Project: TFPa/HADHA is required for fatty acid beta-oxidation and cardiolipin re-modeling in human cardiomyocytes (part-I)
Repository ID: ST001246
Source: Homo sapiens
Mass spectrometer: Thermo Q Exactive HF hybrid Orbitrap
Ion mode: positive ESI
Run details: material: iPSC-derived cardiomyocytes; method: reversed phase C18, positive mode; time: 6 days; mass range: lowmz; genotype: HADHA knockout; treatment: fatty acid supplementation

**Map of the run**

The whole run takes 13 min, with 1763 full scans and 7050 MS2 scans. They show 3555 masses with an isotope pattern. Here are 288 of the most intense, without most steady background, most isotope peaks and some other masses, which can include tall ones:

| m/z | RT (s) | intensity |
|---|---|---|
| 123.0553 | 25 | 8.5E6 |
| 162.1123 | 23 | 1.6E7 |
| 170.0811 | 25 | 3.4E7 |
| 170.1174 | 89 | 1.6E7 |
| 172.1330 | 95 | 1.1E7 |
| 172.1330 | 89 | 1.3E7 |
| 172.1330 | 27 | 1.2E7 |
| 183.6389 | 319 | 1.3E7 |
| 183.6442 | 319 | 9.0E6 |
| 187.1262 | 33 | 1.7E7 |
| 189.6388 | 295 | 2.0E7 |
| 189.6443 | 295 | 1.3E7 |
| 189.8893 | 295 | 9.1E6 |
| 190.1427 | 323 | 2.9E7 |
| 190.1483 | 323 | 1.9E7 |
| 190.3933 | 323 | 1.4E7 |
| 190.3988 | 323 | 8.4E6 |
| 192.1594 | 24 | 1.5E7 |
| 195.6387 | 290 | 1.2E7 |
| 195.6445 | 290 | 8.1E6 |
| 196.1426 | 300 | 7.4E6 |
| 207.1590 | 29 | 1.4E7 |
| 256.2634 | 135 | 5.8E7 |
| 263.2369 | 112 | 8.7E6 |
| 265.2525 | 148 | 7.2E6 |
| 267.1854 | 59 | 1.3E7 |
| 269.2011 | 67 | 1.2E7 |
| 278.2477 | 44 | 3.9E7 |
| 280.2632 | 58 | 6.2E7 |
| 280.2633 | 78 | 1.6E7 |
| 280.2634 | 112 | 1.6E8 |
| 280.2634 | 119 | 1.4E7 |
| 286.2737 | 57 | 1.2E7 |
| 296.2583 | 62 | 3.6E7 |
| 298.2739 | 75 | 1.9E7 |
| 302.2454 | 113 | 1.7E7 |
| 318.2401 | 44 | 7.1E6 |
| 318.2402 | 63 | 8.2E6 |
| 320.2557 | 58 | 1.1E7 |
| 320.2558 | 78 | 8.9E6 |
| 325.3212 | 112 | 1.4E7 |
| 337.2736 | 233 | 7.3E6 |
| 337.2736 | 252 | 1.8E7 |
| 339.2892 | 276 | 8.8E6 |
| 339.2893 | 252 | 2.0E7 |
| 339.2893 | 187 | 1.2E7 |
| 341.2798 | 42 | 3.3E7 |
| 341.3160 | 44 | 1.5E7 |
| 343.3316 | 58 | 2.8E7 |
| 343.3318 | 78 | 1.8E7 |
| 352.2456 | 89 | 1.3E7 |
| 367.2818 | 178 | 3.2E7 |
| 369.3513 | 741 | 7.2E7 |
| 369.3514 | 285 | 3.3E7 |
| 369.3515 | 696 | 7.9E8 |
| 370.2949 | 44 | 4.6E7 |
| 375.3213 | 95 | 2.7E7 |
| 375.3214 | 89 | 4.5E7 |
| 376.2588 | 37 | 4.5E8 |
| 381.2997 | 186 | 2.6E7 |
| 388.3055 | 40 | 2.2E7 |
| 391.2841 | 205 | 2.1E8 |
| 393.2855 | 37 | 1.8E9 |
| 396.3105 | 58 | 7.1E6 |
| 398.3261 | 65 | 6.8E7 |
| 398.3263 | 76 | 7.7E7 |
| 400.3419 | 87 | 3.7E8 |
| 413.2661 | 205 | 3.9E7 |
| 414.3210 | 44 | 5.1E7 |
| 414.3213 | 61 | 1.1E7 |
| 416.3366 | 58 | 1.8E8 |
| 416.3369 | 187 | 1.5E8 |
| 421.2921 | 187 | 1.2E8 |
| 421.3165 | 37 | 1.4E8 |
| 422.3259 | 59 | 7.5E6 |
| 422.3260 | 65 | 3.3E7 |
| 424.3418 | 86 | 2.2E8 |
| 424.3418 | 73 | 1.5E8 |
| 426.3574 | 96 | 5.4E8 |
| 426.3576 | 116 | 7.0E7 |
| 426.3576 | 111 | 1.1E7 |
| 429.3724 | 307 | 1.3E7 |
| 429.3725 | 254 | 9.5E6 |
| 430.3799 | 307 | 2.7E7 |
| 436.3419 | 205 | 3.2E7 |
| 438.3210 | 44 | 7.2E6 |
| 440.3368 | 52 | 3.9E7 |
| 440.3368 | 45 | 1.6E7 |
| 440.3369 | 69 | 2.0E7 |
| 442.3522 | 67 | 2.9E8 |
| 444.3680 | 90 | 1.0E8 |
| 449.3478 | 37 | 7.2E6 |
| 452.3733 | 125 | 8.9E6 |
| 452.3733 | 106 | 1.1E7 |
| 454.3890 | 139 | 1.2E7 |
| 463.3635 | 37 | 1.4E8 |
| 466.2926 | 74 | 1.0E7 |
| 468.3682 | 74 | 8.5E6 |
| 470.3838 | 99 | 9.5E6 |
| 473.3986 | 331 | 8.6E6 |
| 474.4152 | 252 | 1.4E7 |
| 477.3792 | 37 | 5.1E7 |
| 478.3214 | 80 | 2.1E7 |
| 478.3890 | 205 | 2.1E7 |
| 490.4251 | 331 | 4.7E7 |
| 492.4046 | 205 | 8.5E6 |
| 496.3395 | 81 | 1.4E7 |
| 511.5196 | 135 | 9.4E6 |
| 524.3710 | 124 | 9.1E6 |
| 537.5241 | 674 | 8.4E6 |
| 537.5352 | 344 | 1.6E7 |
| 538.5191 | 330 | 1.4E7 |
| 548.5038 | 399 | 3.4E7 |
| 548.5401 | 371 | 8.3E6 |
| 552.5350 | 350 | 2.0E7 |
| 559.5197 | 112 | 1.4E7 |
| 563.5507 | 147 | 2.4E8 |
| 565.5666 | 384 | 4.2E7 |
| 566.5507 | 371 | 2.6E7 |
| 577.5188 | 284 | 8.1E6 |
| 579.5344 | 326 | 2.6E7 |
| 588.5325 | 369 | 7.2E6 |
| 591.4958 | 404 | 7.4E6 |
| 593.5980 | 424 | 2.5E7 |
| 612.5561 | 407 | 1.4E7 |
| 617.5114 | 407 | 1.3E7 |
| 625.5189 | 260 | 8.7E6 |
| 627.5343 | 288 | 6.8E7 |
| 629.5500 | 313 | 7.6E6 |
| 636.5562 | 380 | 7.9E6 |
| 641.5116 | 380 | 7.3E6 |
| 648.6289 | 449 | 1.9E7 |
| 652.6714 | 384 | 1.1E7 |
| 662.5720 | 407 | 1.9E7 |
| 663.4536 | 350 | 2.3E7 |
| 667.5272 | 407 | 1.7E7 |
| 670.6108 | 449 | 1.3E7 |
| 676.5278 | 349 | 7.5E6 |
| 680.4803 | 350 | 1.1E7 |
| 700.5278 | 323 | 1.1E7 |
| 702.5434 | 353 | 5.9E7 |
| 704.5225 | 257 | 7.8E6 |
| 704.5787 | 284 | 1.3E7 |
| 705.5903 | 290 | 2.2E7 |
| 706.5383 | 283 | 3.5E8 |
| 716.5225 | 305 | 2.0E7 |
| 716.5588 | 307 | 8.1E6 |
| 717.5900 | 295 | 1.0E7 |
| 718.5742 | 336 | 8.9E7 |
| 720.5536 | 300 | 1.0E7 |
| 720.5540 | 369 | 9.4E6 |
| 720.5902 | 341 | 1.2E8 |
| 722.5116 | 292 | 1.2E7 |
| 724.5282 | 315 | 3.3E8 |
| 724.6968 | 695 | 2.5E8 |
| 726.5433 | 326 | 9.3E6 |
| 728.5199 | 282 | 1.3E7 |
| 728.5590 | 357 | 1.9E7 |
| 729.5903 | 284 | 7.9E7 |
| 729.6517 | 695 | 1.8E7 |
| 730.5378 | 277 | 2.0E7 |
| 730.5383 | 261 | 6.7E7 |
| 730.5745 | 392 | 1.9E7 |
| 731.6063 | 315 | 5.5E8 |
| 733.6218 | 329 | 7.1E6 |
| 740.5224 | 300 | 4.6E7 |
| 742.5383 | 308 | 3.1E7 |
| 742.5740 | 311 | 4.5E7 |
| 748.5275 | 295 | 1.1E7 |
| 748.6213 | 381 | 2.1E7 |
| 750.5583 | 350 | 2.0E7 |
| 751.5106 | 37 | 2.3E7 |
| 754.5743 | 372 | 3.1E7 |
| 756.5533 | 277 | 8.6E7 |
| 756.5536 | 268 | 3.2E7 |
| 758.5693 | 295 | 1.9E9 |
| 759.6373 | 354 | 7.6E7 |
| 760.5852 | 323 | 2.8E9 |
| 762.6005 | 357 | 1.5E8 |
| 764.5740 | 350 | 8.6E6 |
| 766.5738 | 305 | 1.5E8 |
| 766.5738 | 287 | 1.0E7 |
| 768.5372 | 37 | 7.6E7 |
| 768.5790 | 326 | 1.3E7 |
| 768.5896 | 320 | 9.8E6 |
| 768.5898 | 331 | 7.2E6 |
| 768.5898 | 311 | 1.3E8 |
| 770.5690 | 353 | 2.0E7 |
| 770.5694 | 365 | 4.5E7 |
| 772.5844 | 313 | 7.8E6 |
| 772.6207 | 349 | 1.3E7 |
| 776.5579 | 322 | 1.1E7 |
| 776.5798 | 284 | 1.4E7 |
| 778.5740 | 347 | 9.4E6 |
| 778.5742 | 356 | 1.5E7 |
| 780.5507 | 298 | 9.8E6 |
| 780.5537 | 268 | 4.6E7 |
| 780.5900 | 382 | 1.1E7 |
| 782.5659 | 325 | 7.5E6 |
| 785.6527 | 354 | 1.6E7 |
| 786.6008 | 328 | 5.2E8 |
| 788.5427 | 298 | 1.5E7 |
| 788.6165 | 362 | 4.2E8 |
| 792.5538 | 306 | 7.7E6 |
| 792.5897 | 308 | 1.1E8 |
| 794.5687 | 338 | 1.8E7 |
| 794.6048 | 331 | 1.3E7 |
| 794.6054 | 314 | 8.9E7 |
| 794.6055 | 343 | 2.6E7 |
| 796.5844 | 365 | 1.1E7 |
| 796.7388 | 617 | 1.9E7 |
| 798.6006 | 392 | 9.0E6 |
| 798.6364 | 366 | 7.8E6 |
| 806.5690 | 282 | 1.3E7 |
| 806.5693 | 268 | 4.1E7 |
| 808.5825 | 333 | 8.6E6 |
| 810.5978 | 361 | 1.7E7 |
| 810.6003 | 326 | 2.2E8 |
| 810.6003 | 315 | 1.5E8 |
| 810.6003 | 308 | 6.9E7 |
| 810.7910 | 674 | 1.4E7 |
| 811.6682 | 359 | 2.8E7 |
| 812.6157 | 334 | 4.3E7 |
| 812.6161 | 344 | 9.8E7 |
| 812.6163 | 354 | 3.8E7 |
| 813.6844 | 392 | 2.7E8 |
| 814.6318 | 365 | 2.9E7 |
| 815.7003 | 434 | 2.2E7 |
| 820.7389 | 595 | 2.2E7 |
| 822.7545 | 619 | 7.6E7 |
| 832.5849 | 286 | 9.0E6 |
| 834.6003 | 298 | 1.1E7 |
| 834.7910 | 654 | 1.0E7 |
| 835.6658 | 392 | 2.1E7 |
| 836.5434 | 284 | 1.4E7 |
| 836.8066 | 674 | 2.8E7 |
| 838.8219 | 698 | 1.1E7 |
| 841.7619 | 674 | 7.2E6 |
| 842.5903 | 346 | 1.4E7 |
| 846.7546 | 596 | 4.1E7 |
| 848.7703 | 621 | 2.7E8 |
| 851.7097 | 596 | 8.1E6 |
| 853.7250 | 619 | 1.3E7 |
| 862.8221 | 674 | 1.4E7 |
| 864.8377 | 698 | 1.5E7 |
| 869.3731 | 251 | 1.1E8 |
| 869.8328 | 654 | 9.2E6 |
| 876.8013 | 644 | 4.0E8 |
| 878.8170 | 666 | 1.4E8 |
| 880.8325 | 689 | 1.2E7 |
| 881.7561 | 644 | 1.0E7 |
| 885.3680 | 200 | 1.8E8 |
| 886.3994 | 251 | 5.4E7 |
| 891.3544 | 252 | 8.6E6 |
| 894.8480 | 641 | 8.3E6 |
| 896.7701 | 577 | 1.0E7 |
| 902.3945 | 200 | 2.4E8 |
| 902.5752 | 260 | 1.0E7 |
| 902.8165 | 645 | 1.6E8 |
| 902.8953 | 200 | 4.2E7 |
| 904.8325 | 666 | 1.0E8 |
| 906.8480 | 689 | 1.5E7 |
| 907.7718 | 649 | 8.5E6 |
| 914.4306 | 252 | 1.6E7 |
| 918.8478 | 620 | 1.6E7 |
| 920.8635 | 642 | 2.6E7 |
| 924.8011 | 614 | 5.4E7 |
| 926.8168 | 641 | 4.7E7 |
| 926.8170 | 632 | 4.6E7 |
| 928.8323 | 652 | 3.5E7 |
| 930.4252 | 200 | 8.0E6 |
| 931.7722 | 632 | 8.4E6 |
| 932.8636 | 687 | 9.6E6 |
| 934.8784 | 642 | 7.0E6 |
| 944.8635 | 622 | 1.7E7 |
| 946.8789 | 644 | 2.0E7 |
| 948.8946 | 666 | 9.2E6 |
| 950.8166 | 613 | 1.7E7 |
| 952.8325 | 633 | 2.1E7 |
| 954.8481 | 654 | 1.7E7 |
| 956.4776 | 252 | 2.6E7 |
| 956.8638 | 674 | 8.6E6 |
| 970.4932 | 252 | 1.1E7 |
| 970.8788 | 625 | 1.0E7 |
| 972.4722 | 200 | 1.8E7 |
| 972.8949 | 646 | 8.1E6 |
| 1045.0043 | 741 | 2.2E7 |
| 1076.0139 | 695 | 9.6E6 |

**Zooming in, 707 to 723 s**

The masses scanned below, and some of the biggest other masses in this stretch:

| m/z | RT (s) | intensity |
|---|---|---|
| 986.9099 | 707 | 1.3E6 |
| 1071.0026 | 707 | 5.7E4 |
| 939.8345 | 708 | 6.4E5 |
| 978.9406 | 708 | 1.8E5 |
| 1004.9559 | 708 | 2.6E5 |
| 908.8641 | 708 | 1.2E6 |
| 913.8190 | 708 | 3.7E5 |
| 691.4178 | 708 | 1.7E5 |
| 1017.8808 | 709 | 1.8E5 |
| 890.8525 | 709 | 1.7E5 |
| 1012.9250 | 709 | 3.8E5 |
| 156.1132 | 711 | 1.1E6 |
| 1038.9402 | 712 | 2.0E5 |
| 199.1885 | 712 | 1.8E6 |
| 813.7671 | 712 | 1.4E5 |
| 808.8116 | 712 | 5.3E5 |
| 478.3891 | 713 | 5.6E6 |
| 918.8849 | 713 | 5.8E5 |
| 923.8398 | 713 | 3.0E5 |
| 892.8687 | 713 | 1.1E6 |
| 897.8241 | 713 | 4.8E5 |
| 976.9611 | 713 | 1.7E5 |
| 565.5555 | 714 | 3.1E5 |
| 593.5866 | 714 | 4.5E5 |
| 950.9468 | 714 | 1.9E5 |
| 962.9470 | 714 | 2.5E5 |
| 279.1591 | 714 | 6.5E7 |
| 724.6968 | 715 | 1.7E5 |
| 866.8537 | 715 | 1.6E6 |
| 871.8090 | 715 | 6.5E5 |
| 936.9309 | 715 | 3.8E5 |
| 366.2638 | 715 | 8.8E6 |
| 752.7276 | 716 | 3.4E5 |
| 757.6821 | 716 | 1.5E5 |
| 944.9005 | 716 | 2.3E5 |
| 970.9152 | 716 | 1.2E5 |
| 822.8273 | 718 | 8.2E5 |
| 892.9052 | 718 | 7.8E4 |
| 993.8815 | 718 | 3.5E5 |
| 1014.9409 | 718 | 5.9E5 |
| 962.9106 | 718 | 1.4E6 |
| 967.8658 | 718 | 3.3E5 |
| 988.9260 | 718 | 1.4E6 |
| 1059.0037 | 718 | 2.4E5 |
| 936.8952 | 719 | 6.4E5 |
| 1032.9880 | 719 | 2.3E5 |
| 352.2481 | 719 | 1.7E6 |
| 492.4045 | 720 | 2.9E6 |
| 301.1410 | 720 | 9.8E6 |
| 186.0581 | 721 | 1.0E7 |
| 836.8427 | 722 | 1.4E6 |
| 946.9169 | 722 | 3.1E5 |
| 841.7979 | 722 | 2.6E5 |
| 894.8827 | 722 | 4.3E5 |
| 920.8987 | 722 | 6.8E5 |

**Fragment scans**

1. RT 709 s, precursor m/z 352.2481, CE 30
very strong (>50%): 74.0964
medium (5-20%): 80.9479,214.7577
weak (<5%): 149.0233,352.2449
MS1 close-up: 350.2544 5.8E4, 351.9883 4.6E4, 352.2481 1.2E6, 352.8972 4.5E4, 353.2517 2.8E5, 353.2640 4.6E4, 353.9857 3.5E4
Ion formula probably C20H34NO4+.
Peaks: 74.0964 C4H12N+ | 352.2449 C20H34NO4+ (precursor)

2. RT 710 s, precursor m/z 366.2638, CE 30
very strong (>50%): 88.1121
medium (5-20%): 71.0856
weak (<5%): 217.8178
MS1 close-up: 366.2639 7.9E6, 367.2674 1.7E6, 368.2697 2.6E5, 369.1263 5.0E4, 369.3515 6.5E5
Ion formula probably C21H36NO4+.
Peaks: 71.0856 C5H11+ | 88.1121 C5H14N+

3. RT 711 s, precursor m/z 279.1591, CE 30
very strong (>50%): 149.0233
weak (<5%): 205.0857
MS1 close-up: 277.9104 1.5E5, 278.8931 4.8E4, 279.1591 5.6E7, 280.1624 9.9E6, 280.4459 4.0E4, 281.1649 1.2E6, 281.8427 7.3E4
Tentatively Dibutyl phthalate, CCCCOC(=O)c1ccccc1C(=O)OCCCC or a related isomer (C16H22O4, [M+H]+). Likely class: Benzene and substituted derivatives.
Peaks: 149.0233 C8H5O3+
Ranked candidates for C16H22O4 [M+H]+: Dibutyl phthalate, CCCCOC(=O)c1ccccc1C(=O)OCCCC: 0.44 | Diisobutyl phthalate, CC(C)COC(=O)c1ccccc1C(=O)OCC(C)C: 0.06 | Octyl hydrogen phthalate, CCCCCCCCOC(=O)c1ccccc1C(=O)O: 0.05 | something else: 0.45

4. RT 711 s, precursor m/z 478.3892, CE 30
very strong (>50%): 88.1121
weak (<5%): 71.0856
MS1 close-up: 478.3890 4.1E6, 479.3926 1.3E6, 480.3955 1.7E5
Ion formula probably C29H52NO4+.
Peaks: 88.1121 C5H14N+

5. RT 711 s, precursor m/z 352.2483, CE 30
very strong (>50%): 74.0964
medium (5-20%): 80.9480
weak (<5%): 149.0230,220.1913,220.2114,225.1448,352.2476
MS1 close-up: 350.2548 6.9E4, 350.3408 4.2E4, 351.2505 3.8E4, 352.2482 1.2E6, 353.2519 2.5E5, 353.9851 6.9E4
Ion formula probably C20H34NO4+. A better scan would help confirm this.
Peaks: 74.0964 C4H12N+ | 352.2476 C20H34NO4+ (precursor)

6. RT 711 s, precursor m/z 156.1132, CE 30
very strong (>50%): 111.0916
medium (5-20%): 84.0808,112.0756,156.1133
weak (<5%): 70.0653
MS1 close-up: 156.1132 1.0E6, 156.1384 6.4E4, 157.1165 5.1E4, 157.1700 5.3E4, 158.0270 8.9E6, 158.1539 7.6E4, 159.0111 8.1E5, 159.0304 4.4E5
C7H14N3O+; most likely C7H13N3O as [M+H]+. No structure assigned. Likely class: Carboxylic acids and derivatives.
Peaks: 84.0808 C5H10N+ (C2H4N2O lost) | 111.0916 C6H11N2+ (CH3NO lost) | 112.0756 C6H10NO+ (CH4N2 lost) | 156.1133 C7H14N3O+ (precursor)

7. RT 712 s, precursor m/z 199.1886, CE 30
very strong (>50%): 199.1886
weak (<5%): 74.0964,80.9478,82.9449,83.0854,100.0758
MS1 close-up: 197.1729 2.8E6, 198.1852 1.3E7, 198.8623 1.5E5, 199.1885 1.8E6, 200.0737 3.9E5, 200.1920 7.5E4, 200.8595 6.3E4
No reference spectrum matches. No confident formula. Fragments with one fitting formula: 74.0964 C4H12N+.

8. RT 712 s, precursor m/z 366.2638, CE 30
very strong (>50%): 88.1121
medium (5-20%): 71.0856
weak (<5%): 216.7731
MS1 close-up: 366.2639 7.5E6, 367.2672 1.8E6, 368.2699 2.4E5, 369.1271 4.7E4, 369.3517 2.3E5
Ion formula probably C21H36NO4+.
Peaks: 71.0856 C5H11+ | 88.1121 C5H14N+

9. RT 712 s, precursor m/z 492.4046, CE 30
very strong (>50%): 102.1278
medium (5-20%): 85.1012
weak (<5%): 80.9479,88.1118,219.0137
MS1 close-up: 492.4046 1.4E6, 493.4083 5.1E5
Ion formula probably C30H54NO4+.
Peaks: 85.1012 C6H13+ | 102.1278 C6H16N+

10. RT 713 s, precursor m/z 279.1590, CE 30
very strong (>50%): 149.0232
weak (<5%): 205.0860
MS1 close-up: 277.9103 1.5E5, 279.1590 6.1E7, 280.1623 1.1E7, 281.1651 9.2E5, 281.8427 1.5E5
Tentatively Dibutyl phthalate, CCCCOC(=O)c1ccccc1C(=O)OCCCC or a related isomer (C16H22O4, [M+H]+). Likely class: Benzene and substituted derivatives.
Peaks: 149.0232 C8H5O3+
Ranked candidates for C16H22O4 [M+H]+: Dibutyl phthalate, CCCCOC(=O)c1ccccc1C(=O)OCCCC: 0.44 | Diisobutyl phthalate, CC(C)COC(=O)c1ccccc1C(=O)OCC(C)C: 0.05 | Octyl hydrogen phthalate, CCCCCCCCOC(=O)c1ccccc1C(=O)O: 0.05 | something else: 0.46

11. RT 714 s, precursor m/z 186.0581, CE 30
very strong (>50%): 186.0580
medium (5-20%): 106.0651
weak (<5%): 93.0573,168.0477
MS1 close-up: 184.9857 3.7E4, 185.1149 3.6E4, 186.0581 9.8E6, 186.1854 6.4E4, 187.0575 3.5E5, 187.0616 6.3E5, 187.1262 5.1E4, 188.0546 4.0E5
Ion formula probably C8H12NO2S+. The call may need more than this one scan.
Peaks: 93.0573 C6H7N+• | 106.0651 C7H8N+ (CH4O2S lost) | 168.0477 C8H10NOS+ (H2O lost) | 186.0580 C8H12NO2S+ (precursor)

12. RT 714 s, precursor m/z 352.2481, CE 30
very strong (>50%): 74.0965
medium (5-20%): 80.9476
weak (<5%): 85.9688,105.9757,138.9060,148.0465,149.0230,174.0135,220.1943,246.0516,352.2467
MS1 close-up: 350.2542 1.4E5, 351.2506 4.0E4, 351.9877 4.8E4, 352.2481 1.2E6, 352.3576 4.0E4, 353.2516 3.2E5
Ion formula probably C20H34NO4+.
Peaks: 74.0965 C4H12N+ | 352.2467 C20H34NO4+ (precursor)

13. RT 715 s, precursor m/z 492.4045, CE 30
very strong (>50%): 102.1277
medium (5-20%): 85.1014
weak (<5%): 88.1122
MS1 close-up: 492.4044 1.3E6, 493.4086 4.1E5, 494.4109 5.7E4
Ion formula probably C30H54NO4+.
Peaks: 85.1014 C6H13+ | 102.1277 C6H16N+

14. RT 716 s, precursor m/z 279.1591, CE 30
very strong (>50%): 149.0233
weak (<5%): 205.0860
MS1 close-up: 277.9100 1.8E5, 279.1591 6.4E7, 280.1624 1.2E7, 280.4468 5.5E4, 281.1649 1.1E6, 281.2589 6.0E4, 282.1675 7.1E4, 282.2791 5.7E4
Tentatively Dibutyl phthalate, CCCCOC(=O)c1ccccc1C(=O)OCCCC or a related isomer (C16H22O4, [M+H]+). Likely class: Benzene and substituted derivatives.
Peaks: 149.0233 C8H5O3+
Ranked candidates for C16H22O4 [M+H]+: Dibutyl phthalate, CCCCOC(=O)c1ccccc1C(=O)OCCCC: 0.44 | Diisobutyl phthalate, CC(C)COC(=O)c1ccccc1C(=O)OCC(C)C: 0.07 | Octyl hydrogen phthalate, CCCCCCCCOC(=O)c1ccccc1C(=O)O: 0.05 | something else: 0.44

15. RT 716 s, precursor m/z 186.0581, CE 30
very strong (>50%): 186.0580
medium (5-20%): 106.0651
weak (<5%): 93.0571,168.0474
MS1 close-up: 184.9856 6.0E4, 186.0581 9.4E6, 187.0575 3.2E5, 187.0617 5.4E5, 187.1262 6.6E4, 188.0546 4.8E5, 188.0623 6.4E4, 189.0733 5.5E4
Ion formula probably C8H12NO2S+. The call may need more than this one scan.
Peaks: 93.0571 C6H7N+• | 106.0651 C7H8N+ (CH4O2S lost) | 168.0474 C8H10NOS+ (H2O lost) | 186.0580 C8H12NO2S+ (precursor)

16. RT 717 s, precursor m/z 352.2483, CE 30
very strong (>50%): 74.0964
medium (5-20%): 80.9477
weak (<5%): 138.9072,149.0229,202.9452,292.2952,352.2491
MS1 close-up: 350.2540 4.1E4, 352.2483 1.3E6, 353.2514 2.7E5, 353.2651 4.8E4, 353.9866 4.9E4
Ion formula probably C20H34NO4+.
Peaks: 74.0964 C4H12N+ | 352.2491 C20H34NO4+ (precursor)

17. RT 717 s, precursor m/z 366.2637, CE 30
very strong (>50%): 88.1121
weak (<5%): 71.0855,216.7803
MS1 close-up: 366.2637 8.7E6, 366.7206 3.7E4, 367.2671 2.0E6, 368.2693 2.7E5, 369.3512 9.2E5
Ion formula probably C21H36NO4+.
Peaks: 88.1121 C5H14N+

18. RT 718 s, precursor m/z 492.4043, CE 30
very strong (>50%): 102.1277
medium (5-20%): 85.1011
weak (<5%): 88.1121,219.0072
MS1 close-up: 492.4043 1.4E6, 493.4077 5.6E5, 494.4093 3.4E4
Ion formula probably C30H54NO4+.
Peaks: 85.1011 C6H13+ | 102.1277 C6H16N+

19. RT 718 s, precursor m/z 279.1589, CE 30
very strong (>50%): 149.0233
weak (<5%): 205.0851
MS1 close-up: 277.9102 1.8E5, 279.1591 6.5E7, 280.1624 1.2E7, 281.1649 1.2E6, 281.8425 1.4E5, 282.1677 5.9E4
Tentatively Dibutyl phthalate, CCCCOC(=O)c1ccccc1C(=O)OCCCC or a related isomer (C16H22O4, [M+H]+). Likely class: Benzene and substituted derivatives.
Peaks: 149.0233 C8H5O3+
Ranked candidates for C16H22O4 [M+H]+: Dibutyl phthalate, CCCCOC(=O)c1ccccc1C(=O)OCCCC: 0.44 | Diisobutyl phthalate, CC(C)COC(=O)c1ccccc1C(=O)OCC(C)C: 0.06 | Octyl hydrogen phthalate, CCCCCCCCOC(=O)c1ccccc1C(=O)O: 0.05 | something else: 0.45

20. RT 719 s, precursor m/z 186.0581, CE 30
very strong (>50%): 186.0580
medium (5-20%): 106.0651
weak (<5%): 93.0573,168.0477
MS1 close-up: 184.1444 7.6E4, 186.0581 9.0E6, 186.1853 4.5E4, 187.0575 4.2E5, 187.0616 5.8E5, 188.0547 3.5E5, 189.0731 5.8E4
Ion formula probably C8H12NO2S+. The call may need more than this one scan.
Peaks: 93.0573 C6H7N+• | 106.0651 C7H8N+ (CH4O2S lost) | 168.0477 C8H10NOS+ (H2O lost) | 186.0580 C8H12NO2S+ (precursor)

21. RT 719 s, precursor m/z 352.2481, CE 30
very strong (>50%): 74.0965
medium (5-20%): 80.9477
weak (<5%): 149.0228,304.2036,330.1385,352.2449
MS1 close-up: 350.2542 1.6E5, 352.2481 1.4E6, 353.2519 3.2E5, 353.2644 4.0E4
Ion formula probably C20H34NO4+.
Peaks: 74.0965 C4H12N+ | 352.2449 C20H34NO4+ (precursor)

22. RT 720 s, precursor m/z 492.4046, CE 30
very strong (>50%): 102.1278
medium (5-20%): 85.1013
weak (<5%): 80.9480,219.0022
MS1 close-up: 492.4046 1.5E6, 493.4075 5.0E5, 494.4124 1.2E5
Ion formula probably C30H54NO4+.
Peaks: 85.1013 C6H13+ | 102.1278 C6H16N+

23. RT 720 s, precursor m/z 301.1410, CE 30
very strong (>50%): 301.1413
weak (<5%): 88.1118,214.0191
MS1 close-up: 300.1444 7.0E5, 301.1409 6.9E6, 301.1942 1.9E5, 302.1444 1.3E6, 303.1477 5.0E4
Ion formula probably C16H22NaO4+. A better scan would help confirm this.

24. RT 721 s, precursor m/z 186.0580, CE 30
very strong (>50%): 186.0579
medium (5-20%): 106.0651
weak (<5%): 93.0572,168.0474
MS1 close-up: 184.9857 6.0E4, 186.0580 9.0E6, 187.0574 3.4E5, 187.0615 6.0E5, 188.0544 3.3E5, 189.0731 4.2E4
Ion formula probably C8H12NO2S+. The call may need more than this one scan.
Peaks: 93.0572 C6H7N+• | 106.0651 C7H8N+ (CH4O2S lost) | 168.0474 C8H10NOS+ (H2O lost) | 186.0579 C8H12NO2S+ (precursor)

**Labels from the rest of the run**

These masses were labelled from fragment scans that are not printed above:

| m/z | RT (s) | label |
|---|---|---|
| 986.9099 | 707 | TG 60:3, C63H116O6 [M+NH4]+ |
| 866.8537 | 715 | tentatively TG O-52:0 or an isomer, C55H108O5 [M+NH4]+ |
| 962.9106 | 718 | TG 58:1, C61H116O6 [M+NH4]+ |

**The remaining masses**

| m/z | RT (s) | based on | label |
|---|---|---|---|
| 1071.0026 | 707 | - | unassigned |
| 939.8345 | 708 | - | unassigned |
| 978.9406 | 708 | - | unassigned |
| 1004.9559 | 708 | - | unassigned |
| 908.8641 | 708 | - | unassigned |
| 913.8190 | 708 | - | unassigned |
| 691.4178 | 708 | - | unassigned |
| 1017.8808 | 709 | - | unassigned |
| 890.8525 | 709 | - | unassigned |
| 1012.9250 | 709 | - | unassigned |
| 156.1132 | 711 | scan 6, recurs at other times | probably C7H13N3O [M+H]+ (perhaps background, or a peak's tail) |
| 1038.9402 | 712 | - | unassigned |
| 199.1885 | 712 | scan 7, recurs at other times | unassigned (perhaps background, or a peak's tail) |
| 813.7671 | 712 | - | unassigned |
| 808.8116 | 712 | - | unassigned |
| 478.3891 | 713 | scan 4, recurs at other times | tentatively C29H52NO4+ (perhaps background, or a peak's tail) |
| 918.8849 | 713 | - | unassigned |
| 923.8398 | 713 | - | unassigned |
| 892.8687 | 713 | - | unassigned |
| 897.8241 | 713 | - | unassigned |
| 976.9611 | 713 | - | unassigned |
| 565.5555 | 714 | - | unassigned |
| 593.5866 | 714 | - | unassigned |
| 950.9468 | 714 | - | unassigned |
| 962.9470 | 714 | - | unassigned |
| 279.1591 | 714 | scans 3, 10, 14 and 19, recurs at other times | tentatively Dibutyl phthalate or an isomer, C16H22O4 [M+H]+, usually a lab contaminant (perhaps background, or a peak's tail) |
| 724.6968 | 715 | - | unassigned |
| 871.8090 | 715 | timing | probably [M+Na]+ of the molecule that gives 866.8537 (tentatively TG O-52:0 or an isomer) |
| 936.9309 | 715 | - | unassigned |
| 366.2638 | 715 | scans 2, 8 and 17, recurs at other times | tentatively C21H36NO4+ (perhaps background, or a peak's tail) |
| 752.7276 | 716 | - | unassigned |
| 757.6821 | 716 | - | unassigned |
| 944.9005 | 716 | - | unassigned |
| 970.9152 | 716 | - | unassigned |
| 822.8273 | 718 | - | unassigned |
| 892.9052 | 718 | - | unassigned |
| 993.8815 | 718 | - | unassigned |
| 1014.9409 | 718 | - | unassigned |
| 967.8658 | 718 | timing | probably [M+Na]+ of the molecule that gives 962.9106 (TG 58:1) |
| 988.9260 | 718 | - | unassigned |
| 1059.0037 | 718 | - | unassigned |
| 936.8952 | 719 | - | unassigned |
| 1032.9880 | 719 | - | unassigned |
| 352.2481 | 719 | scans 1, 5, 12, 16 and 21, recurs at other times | tentatively C20H34NO4+ (perhaps background, or a peak's tail) |
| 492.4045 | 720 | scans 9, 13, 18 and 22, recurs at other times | tentatively C30H54NO4+ (perhaps background, or a peak's tail) |
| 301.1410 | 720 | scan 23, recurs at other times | tentatively C16H22NaO4+ (perhaps background, or a peak's tail) |
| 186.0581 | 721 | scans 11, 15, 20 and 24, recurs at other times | tentatively C8H12NO2S+ (perhaps background, or a peak's tail) |
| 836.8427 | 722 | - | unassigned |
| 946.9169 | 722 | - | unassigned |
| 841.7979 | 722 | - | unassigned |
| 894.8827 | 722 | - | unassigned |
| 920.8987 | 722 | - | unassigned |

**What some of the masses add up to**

- At 715 s, 2 masses probably come from one molecule, tentatively TG O-52:0 or an isomer (C55H108O5): 866.8537 [M+NH4]+ and 871.8090 [M+Na]+.
- At 718 s, 2 masses probably come from one molecule, TG 58:1 (C61H116O6): 962.9106 [M+NH4]+ and 967.8658 [M+Na]+.